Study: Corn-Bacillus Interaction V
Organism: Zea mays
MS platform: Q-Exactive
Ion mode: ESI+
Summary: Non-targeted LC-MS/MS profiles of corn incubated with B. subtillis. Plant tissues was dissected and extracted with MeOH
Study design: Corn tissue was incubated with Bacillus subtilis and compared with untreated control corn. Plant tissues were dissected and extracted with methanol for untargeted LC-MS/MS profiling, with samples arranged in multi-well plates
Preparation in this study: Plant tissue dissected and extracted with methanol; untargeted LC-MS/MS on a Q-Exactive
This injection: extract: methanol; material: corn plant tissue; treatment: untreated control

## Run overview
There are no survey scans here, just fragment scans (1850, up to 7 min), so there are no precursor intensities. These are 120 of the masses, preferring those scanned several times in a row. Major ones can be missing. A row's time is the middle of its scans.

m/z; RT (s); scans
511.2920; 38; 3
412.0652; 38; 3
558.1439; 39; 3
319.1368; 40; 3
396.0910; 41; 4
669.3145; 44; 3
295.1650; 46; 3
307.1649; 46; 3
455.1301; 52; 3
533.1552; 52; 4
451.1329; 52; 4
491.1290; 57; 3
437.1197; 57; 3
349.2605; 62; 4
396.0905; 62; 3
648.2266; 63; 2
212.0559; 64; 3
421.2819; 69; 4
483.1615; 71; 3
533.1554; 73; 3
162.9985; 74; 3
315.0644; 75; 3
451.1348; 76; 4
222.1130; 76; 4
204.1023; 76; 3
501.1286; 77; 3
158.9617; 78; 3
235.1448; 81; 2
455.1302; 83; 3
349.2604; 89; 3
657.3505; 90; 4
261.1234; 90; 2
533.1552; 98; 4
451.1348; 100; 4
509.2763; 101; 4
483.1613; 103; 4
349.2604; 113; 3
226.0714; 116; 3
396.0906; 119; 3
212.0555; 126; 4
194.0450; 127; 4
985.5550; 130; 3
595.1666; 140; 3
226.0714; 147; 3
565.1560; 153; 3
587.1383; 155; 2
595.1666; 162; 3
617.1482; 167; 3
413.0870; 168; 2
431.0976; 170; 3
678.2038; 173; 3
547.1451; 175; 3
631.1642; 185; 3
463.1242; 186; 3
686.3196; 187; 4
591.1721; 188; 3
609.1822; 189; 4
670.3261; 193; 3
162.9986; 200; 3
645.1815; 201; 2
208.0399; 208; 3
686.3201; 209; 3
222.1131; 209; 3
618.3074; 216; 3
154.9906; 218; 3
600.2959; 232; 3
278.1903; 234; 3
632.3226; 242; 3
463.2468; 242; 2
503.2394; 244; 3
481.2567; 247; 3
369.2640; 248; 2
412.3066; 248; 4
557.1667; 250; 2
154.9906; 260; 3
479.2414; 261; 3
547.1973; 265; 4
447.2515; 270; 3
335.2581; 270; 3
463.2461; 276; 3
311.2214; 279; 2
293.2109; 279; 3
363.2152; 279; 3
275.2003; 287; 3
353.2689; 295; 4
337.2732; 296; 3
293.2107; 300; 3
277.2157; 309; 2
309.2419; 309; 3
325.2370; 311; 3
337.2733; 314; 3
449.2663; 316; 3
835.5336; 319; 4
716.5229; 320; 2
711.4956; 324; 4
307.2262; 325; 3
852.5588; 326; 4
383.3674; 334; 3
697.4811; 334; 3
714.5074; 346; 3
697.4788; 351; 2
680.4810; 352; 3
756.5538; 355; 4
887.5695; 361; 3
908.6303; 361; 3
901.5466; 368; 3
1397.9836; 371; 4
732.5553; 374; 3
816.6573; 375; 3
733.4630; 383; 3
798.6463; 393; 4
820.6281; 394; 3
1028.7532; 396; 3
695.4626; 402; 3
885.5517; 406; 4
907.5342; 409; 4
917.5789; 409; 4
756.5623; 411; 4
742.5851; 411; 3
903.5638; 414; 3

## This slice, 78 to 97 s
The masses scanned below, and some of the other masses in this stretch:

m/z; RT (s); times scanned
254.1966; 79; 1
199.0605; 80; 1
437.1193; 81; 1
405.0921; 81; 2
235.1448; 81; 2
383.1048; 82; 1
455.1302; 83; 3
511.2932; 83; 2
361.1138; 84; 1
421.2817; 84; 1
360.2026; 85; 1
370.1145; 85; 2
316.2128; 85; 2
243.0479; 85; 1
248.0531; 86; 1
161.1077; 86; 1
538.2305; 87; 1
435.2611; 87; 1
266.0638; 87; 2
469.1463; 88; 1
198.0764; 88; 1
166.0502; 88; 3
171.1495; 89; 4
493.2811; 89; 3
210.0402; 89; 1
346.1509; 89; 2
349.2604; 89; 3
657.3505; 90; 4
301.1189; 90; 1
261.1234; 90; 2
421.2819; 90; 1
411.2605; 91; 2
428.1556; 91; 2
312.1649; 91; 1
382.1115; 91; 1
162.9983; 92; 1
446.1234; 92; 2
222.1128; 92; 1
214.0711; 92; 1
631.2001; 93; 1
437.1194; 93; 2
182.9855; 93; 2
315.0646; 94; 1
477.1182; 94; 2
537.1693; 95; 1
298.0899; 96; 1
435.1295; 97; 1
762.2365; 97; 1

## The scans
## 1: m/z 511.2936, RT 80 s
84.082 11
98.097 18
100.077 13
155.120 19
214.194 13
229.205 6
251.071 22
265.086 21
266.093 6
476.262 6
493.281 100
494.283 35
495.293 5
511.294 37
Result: Likely formula C28H38N4O5 ([M+H]+, ion C28H39N4O5+). A better scan would help confirm this.
Assigned peaks:
511.294: C28H39N4O5+ (precursor)
493.281: C28H37N4O4+ (H2O lost)
266.093: C15H12N3O2+
265.086: C17H13O3+
251.071: C16H11O3+
100.077: C5H10NO+
98.097: C6H12N+
84.082: C5H10N+

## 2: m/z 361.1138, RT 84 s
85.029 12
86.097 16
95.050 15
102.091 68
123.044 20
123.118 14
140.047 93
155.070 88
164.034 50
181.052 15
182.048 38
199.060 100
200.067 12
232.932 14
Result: Neutral losses: C6H10O5 to 199.060. By mass alone: 95.050 C6H7O+, 86.097 C5H12N+, 85.029 C4H5O2+. Possible markers: 86.097 (leucine or isoleucine immonium).

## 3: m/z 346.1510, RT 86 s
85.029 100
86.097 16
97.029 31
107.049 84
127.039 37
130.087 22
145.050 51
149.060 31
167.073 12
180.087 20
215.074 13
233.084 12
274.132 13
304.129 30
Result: Composition C15H24NO8+; not identified further. Class: Organooxygen compounds.
Assigned peaks:
180.087: C6H14NO5+ (C9H10O3 lost)
167.073: C12H9N+•
149.060: C9H9O2+ (C6H15NO6 lost)
145.050: C6H9O4+
127.039: C6H7O3+
107.049: C7H7O+
97.029: C5H5O2+
85.029: C4H5O2+

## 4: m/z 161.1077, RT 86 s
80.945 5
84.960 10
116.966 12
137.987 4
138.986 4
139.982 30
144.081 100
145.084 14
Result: Likely formula C10H12N2 ([M+H]+, ion C10H13N2+). Class: Indoles and derivatives.
Assigned peaks:
144.081: C10H10N+ (NH3 lost)
Candidates for C10H12N2 [M+H]+, with the chance of each:
Tryptamine, NCCc1c[nH]c2ccccc12 (0.38)
1-(1H-indol-3-yl)ethanamine, CC(N)c1c[nH]c2ccccc12 (0.03)
other (0.59)

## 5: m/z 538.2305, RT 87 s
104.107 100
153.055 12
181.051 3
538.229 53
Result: By mass alone: 153.055 C8H9O3+, 104.107 C5H14NO+. Possible markers: 104.107 (choline).

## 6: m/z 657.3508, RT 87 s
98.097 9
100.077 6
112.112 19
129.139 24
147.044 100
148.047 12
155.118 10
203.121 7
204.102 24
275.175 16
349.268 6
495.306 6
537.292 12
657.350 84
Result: Best ion formula, uncertain: C34H49N4O9+.
Assigned peaks:
657.350: C34H49N4O9+ (precursor)
537.292: C26H41N4O8+ (C8H8O lost)
349.268: C17H37N2O5+
275.175: C16H23N2O2+
204.102: C12H14NO2+
155.118: C8H15N2O+
147.044: C9H7O2+
129.139: C7H17N2+
112.112: C7H14N+
100.077: C5H10NO+
98.097: C6H12N+
Candidates for C34H48N4O9 [M+H]+, with the chance of each:
O=C1CC(c2ccc(O)cc2)NCCCNCCCCN(C(=O)C=Cc2ccc(OC3OC(CO)C(O)C(O)C3O)cc2)CCCN1 (in silico) (0.11)
O=C1CC(c2ccc(OC3OC(CO)C(O)C(O)C3O)cc2)NCCCNCCCCN(C(=O)C=Cc2ccc(O)cc2)CCCN1 (in silico) (0.03)
other (0.86)

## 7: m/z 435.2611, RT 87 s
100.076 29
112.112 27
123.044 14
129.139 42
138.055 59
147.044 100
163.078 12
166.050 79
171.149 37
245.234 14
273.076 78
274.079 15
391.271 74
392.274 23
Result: Likely formula C22H34N4O5 ([M+H]+, ion C22H35N4O5+). Class: Cinnamic acids and derivatives. A better scan would help confirm this.
Assigned peaks:
391.271: C21H35N4O3+ (CO2 lost)
245.234: C12H29N4O+ (C10H6O4 lost)
171.149: C9H19N2O+
166.050: C8H8NO3+
147.044: C9H7O2+
138.055: C7H8NO2+
129.139: C7H17N2+
123.044: C7H7O2+
112.112: C7H14N+
100.076: C5H10NO+
Candidates for C22H34N4O5 [M+H]+, with the chance of each:
NCCCN(CCCCNCCCNC(=O)CC(=O)O)C(=O)C=Cc1ccc(O)cc1 (in silico) (0.07)
O=C(O)CC(=O)NCCCNCCCCNCCCNC(=O)C=Cc1ccc(O)cc1 (in silico) (0.04)
other (0.89)

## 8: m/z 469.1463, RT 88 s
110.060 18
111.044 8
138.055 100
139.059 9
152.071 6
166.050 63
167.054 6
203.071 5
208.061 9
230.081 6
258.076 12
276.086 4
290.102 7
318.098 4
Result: Likely metal adduct ion.

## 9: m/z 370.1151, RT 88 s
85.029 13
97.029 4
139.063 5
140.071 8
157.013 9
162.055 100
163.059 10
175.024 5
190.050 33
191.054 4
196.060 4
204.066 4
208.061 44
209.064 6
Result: Likely formula C16H19NO9 ([M+H]+, ion C16H20NO9+).
Assigned peaks:
208.061: C10H10NO4+ (C6H10O5 lost)
204.066: C11H10NO3+ (C5H10O6 lost)
190.050: C10H8NO3+ (C6H12O6 lost)
175.024: C6H7O6+ (C10H13NO3 lost)
162.055: C9H8NO2+
157.013: C6H5O5+
140.071: C7H10NO2+
85.029: C4H5O2+
Candidates for C16H19NO9 [M+H]+, with the chance of each:
7-hydroxy-2-oxindole-3-acetic acid beta-glucoside, O=C(O)CC1C(=O)Nc2c(OC3OC(CO)C(O)C(O)C3O)cccc21 (0.15)
other (0.85)

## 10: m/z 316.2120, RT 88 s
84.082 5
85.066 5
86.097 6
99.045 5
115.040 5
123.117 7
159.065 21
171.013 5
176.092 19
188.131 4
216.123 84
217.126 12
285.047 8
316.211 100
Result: [M+H]+ of C16H29NO5; best candidate, uncertain: COC(=O)CCC(=O)OCCN1C(C)(C)CC(O)CC1(C)C.
Assigned peaks:
316.211: C16H30NO5+ (precursor)
216.123: C10H18NO4+ (C6H12O lost)
176.092: C7H14NO4+ (C9H16O lost)
159.065: C7H11O4+ (C9H19NO lost)
123.117: C9H15+ (C7H15NO5 lost)
99.045: C5H7O2+
86.097: C5H12N+
85.066: C5H9O+
84.082: C5H10N+
Candidates for C16H29NO5 [M+H]+, with the chance of each:
COC(=O)CCC(=O)OCCN1C(C)(C)CC(O)CC1(C)C (0.63)
C=C(CC(=O)OC)OOCCN1C(C)(C)CC(O)CC1(C)C (0.06)
COC(=O)CCC(=O)OCCN1C(C)(C)CCC(O)C1(C)C (0.03)
other (0.28)

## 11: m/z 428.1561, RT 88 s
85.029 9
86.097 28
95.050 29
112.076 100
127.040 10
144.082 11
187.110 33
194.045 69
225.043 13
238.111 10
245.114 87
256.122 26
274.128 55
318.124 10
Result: By mass alone: 95.050 C6H7O+, 86.097 C5H12N+, 85.029 C4H5O2+. Possible markers: 86.097 (leucine or isoleucine immonium).

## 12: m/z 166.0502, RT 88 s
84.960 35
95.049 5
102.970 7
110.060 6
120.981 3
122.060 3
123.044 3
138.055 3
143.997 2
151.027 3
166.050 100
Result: Likely calcium adduct ion: CaC2H12N3O3+.

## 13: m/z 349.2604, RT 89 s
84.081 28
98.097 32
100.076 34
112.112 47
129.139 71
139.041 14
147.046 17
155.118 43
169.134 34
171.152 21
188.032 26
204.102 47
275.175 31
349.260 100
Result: Best ion formula, uncertain: C19H33N4O2+.
Assigned peaks:
349.260: C19H33N4O2+ (precursor)
275.175: C16H23N2O2+ (C3H10N2 lost)
204.102: C12H14NO2+ (C7H19N3 lost)
169.134: C9H17N2O+ (C10H16N2O lost)
155.118: C8H15N2O+ (C11H18N2O lost)
129.139: C7H17N2+
112.112: C7H14N+
100.076: C5H10NO+
98.097: C6H12N+
84.081: C5H10N+
Candidates for C19H32N4O2 [M+H]+, with the chance of each:
8-(4-hydroxyphenyl)-1,5,9,13-tetrazacycloheptadecan-6-one, OC1=NCCCNCCCCNCCCNC(c2ccc(O)cc2)C1 (in silico) (0.09)
8-(3-hydroxyphenyl)-1,5,9,13-tetrazacycloheptadecan-6-one, O=C1CC(c2cccc(O)c2)NCCCNCCCCNCCCN1 (0.04)
NCCCNCCCCNCCCNC(=O)C=Cc1ccc(O)cc1 (in silico) (0.03)
other (0.84)

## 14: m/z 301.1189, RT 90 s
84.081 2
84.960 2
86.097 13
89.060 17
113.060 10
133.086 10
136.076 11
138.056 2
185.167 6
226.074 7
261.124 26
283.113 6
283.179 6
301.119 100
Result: Best ion formula, uncertain: C16H17N2O4+.
Assigned peaks:
301.119: C16H17N2O4+ (precursor)
226.074: C13H10N2O2+•
136.076: C8H10NO+ (C8H7NO3 lost)
113.060: C6H9O2+ (C10H8N2O2 lost)
84.081: C5H10N+

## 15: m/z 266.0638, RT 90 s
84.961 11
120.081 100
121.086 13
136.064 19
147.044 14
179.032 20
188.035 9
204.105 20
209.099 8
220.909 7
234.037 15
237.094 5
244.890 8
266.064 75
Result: Ranked ion formulas (unconfirmed): C10H13NNaO6+, score 0.17. Neutral losses: CH4O to 234.037.

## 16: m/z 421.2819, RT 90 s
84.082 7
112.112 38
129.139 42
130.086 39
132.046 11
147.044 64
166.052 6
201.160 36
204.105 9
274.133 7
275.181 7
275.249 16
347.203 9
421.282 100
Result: Likely formula C22H36N4O4 ([M+H]+, ion C22H37N4O4+).
Assigned peaks:
421.282: C22H37N4O4+ (precursor)
275.249: C18H31N2+ (C4H6N2O4 lost)
201.160: C10H21N2O2+
166.052: C11H6N2+•
147.044: C9H7O2+
130.086: C6H12NO2+
129.139: C7H17N2+
112.112: C7H14N+
84.082: C5H10N+

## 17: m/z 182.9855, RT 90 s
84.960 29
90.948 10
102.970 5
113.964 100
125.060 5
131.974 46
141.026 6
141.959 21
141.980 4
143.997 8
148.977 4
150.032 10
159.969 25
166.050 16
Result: Likely inorganic or metal-containing ion.

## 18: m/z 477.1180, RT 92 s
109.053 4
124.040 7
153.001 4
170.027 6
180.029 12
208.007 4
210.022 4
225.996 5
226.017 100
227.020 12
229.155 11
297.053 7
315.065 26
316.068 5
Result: Likely formula C18H24N2O11S ([M+H]+, ion C18H25N2O11S+).
Assigned peaks:
315.065: C12H15N2O6S+ (C6H10O5 lost)
297.053: C12H13N2O5S+ (C6H12O6 lost)
229.155: C11H21N2O3+
226.017: C9H8NO4S+
210.022: C9H8NO3S+
208.007: C9H6NO3S+
180.029: C8H6NO4+
170.027: C7H8NO2S+
153.001: C7H5O2S+
124.040: C6H6NO2+

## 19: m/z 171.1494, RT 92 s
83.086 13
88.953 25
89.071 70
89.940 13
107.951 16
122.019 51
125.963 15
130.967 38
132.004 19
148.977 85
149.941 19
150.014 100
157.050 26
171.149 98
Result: Best ion formula, uncertain: C9H19N2O+. Possibly formed in the source. Some main peaks are unassigned, so the spectrum may be mixed.

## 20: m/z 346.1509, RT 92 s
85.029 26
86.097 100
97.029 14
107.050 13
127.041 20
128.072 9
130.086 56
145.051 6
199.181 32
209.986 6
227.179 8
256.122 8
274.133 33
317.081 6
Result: Composition C15H24NO8+; not identified further. A better scan would help confirm this.
Assigned peaks:
107.050: C7H7O+
97.029: C5H5O2+
85.029: C4H5O2+

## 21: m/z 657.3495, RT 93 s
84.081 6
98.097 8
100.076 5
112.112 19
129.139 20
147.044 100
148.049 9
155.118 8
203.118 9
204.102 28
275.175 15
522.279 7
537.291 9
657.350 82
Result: Best ion formula, uncertain: C34H49N4O9+.
Assigned peaks:
657.350: C34H49N4O9+ (precursor)
537.291: C26H41N4O8+ (C8H8O lost)
522.279: C26H40N3O8+ (C8H9NO lost)
275.175: C16H23N2O2+
204.102: C12H14NO2+
203.118: C12H15N2O+
155.118: C8H15N2O+
147.044: C9H7O2+
129.139: C7H17N2+
112.112: C7H14N+
100.076: C5H10NO+
98.097: C6H12N+
84.081: C5H10N+
Candidates for C34H48N4O9 [M+H]+, with the chance of each:
O=C1CC(c2ccc(O)cc2)NCCCNCCCCN(C(=O)C=Cc2ccc(OC3OC(CO)C(O)C(O)C3O)cc2)CCCN1 (in silico) (0.11)
O=C1CC(c2ccc(OC3OC(CO)C(O)C(O)C3O)cc2)NCCCNCCCCN(C(=O)C=Cc2ccc(O)cc2)CCCN1 (in silico) (0.03)
other (0.86)

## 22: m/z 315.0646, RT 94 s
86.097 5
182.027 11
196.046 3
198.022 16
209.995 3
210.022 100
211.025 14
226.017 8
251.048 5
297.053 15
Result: Ranked ion formulas (unconfirmed): C12H15N2O6S+, score 0.72. The first would be C12H14N2O6S as [M+H]+. If C12H15N2O6S+: fragments: 297.053 C12H13N2O5S+, 251.048 C11H11N2O3S+, 226.017 C9H8NO4S+, 210.022 C9H8NO3S+, 198.022 C8H8NO3S+, 182.027 C8H8NO2S+. Neutral losses: H2O to 297.053.

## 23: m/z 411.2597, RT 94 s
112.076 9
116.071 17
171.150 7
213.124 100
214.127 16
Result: [M+H]+ of C20H34N4O5; probably CC(C)C(N)C(=O)NC(C(=O)N1CCCC1C(=O)N1CCCC1C(=O)O)C(C)C or a near isomer. Class: Polypeptides.
Assigned peaks:
213.124: C10H17N2O3+ (C10H18N2O2 lost)
171.150: C9H19N2O+
116.071: C5H10NO2+
112.076: C6H10NO+

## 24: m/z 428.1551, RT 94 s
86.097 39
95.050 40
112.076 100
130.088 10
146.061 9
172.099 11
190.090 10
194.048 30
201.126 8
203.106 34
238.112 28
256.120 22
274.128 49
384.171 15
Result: By mass alone: 95.050 C6H7O+, 86.097 C5H12N+. Possible markers: 86.097 (leucine or isoleucine immonium).

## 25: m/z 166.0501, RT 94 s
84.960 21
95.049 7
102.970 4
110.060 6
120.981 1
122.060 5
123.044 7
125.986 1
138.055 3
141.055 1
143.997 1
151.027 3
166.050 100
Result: Best ion formula, uncertain: C8H8NO3+. Possibly formed in the source.
Assigned peaks:
166.050: C8H8NO3+ (precursor)
151.027: C7H5NO3+•
138.055: C7H8NO2+ (CO lost)
123.044: C7H7O2+ (HNCO lost)
122.060: C7H8NO+ (CO2 lost)
110.060: C6H8NO+ (C2O2 lost)
95.049: C6H7O+ (C2HNO2 lost)

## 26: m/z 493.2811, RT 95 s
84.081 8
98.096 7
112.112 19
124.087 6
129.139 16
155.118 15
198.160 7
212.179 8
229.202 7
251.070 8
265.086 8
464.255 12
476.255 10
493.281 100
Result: [M+H]+ of C28H36N4O4; a weak lead is O=C1C2c3cc(ccc3OC2c2ccc(O)cc2)C2CC(O)=NCCCN1CCCCNCCCN2 or something close to it. Class: 2-arylbenzofuran flavonoids.
Assigned peaks:
493.281: C28H37N4O4+ (precursor)
476.255: C28H34N3O4+ (NH3 lost)
464.255: C27H34N3O4+ (CH3N lost)
265.086: C17H13O3+
251.070: C16H11O3+
229.202: C11H25N4O+
198.160: C10H20N3O+
155.118: C8H15N2O+
129.139: C7H17N2+
124.087: C6H10N3+
112.112: C7H14N+
98.096: C6H12N+
84.081: C5H10N+
Candidates for C28H36N4O4 [M+H]+, with the chance of each:
O=C1C2c3cc(ccc3OC2c2ccc(O)cc2)C2CC(O)=NCCCN1CCCCNCCCN2 (0.42)
O=C1CC2NCCCNCCCCN(CCCN1)C(=O)C1c3c(cccc32)OC1c1ccc(O)cc1 (0.13)
O=C1CC2NCCCNCCCCN(CCCN1)C(=O)C=Cc1ccc(O)c(c1)Oc1ccc2cc1 (0.06)
other (0.39)

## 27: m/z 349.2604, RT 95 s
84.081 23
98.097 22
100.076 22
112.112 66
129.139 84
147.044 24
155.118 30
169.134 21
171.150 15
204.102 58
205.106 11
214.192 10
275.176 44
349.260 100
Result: Best ion formula, uncertain: C19H33N4O2+.
Assigned peaks:
349.260: C19H33N4O2+ (precursor)
275.176: C16H23N2O2+ (C3H10N2 lost)
214.192: C11H24N3O+ (C8H9NO lost)
204.102: C12H14NO2+ (C7H19N3 lost)
171.150: C9H19N2O+ (C10H14N2O lost)
169.134: C9H17N2O+ (C10H16N2O lost)
155.118: C8H15N2O+ (C11H18N2O lost)
147.044: C9H7O2+
129.139: C7H17N2+
112.112: C7H14N+
100.076: C5H10NO+
98.097: C6H12N+
84.081: C5H10N+
Candidates for C19H32N4O2 [M+H]+, with the chance of each:
8-(4-hydroxyphenyl)-1,5,9,13-tetrazacycloheptadecan-6-one, OC1=NCCCNCCCCNCCCNC(c2ccc(O)cc2)C1 (in silico) (0.09)
8-(3-hydroxyphenyl)-1,5,9,13-tetrazacycloheptadecan-6-one, O=C1CC(c2cccc(O)c2)NCCCNCCCCNCCCN1 (0.04)
NCCCNCCCCNCCCNC(=O)C=Cc1ccc(O)cc1 (in silico) (0.03)
other (0.84)

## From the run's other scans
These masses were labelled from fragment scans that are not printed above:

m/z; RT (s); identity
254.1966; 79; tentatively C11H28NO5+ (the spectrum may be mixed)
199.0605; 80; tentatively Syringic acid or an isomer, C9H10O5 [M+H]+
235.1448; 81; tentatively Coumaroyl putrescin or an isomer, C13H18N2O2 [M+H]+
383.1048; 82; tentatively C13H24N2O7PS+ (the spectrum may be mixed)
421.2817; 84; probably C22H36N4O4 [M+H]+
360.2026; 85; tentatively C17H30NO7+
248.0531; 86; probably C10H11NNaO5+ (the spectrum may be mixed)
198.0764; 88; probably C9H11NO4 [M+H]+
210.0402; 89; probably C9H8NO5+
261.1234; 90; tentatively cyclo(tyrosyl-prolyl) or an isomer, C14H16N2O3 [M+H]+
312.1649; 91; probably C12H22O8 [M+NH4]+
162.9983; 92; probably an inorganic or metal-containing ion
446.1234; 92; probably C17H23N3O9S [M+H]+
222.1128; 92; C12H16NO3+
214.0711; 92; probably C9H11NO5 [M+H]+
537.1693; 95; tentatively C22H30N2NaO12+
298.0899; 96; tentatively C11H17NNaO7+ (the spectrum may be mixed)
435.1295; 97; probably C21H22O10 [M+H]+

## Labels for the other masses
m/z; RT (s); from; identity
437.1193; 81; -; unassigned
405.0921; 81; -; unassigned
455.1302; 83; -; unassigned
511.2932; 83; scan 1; probably C28H38N4O5 [M+H]+
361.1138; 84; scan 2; unassigned
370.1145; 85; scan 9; probably C16H19NO9 [M+H]+
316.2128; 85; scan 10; tentatively COC(=O)CCC(=O)OCCN1C(C)(C)CC(O)CC1(C)C, C16H29NO5 [M+H]+, usually a lab contaminant
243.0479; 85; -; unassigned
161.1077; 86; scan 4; probably C10H12N2 [M+H]+
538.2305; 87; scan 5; unassigned
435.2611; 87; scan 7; probably C22H34N4O5 [M+H]+
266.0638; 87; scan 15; unassigned
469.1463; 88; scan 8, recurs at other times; probably a metal adduct ion (perhaps background, or a peak's tail)
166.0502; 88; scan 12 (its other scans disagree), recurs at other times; probably a calcium adduct ion (perhaps background, or a peak's tail)
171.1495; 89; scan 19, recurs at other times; tentatively C9H19N2O+ (the spectrum may be mixed) (perhaps background, or a peak's tail)
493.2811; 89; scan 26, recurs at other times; tentatively O=C1C2c3cc(ccc3OC2c2ccc(O)cc2)C2CC(O)=NCCCN1CCCCNCCCN2 or an isomer, C28H36N4O4 [M+H]+ (perhaps background, or a peak's tail)
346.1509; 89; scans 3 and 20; C15H24NO8+
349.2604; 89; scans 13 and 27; tentatively C19H33N4O2+
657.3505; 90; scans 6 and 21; tentatively C34H49N4O9+
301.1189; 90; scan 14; tentatively C16H17N2O4+
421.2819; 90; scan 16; probably C22H36N4O4 [M+H]+
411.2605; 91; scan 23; likely CC(C)C(N)C(=O)NC(C(=O)N1CCCC1C(=O)N1CCCC1C(=O)O)C(C)C or an isomer, C20H34N4O5 [M+H]+
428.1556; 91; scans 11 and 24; unassigned
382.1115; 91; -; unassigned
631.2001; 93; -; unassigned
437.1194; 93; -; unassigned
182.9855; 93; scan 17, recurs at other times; probably an inorganic or metal-containing ion (perhaps background, or a peak's tail)
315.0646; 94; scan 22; unassigned
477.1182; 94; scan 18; probably C18H24N2O11S [M+H]+
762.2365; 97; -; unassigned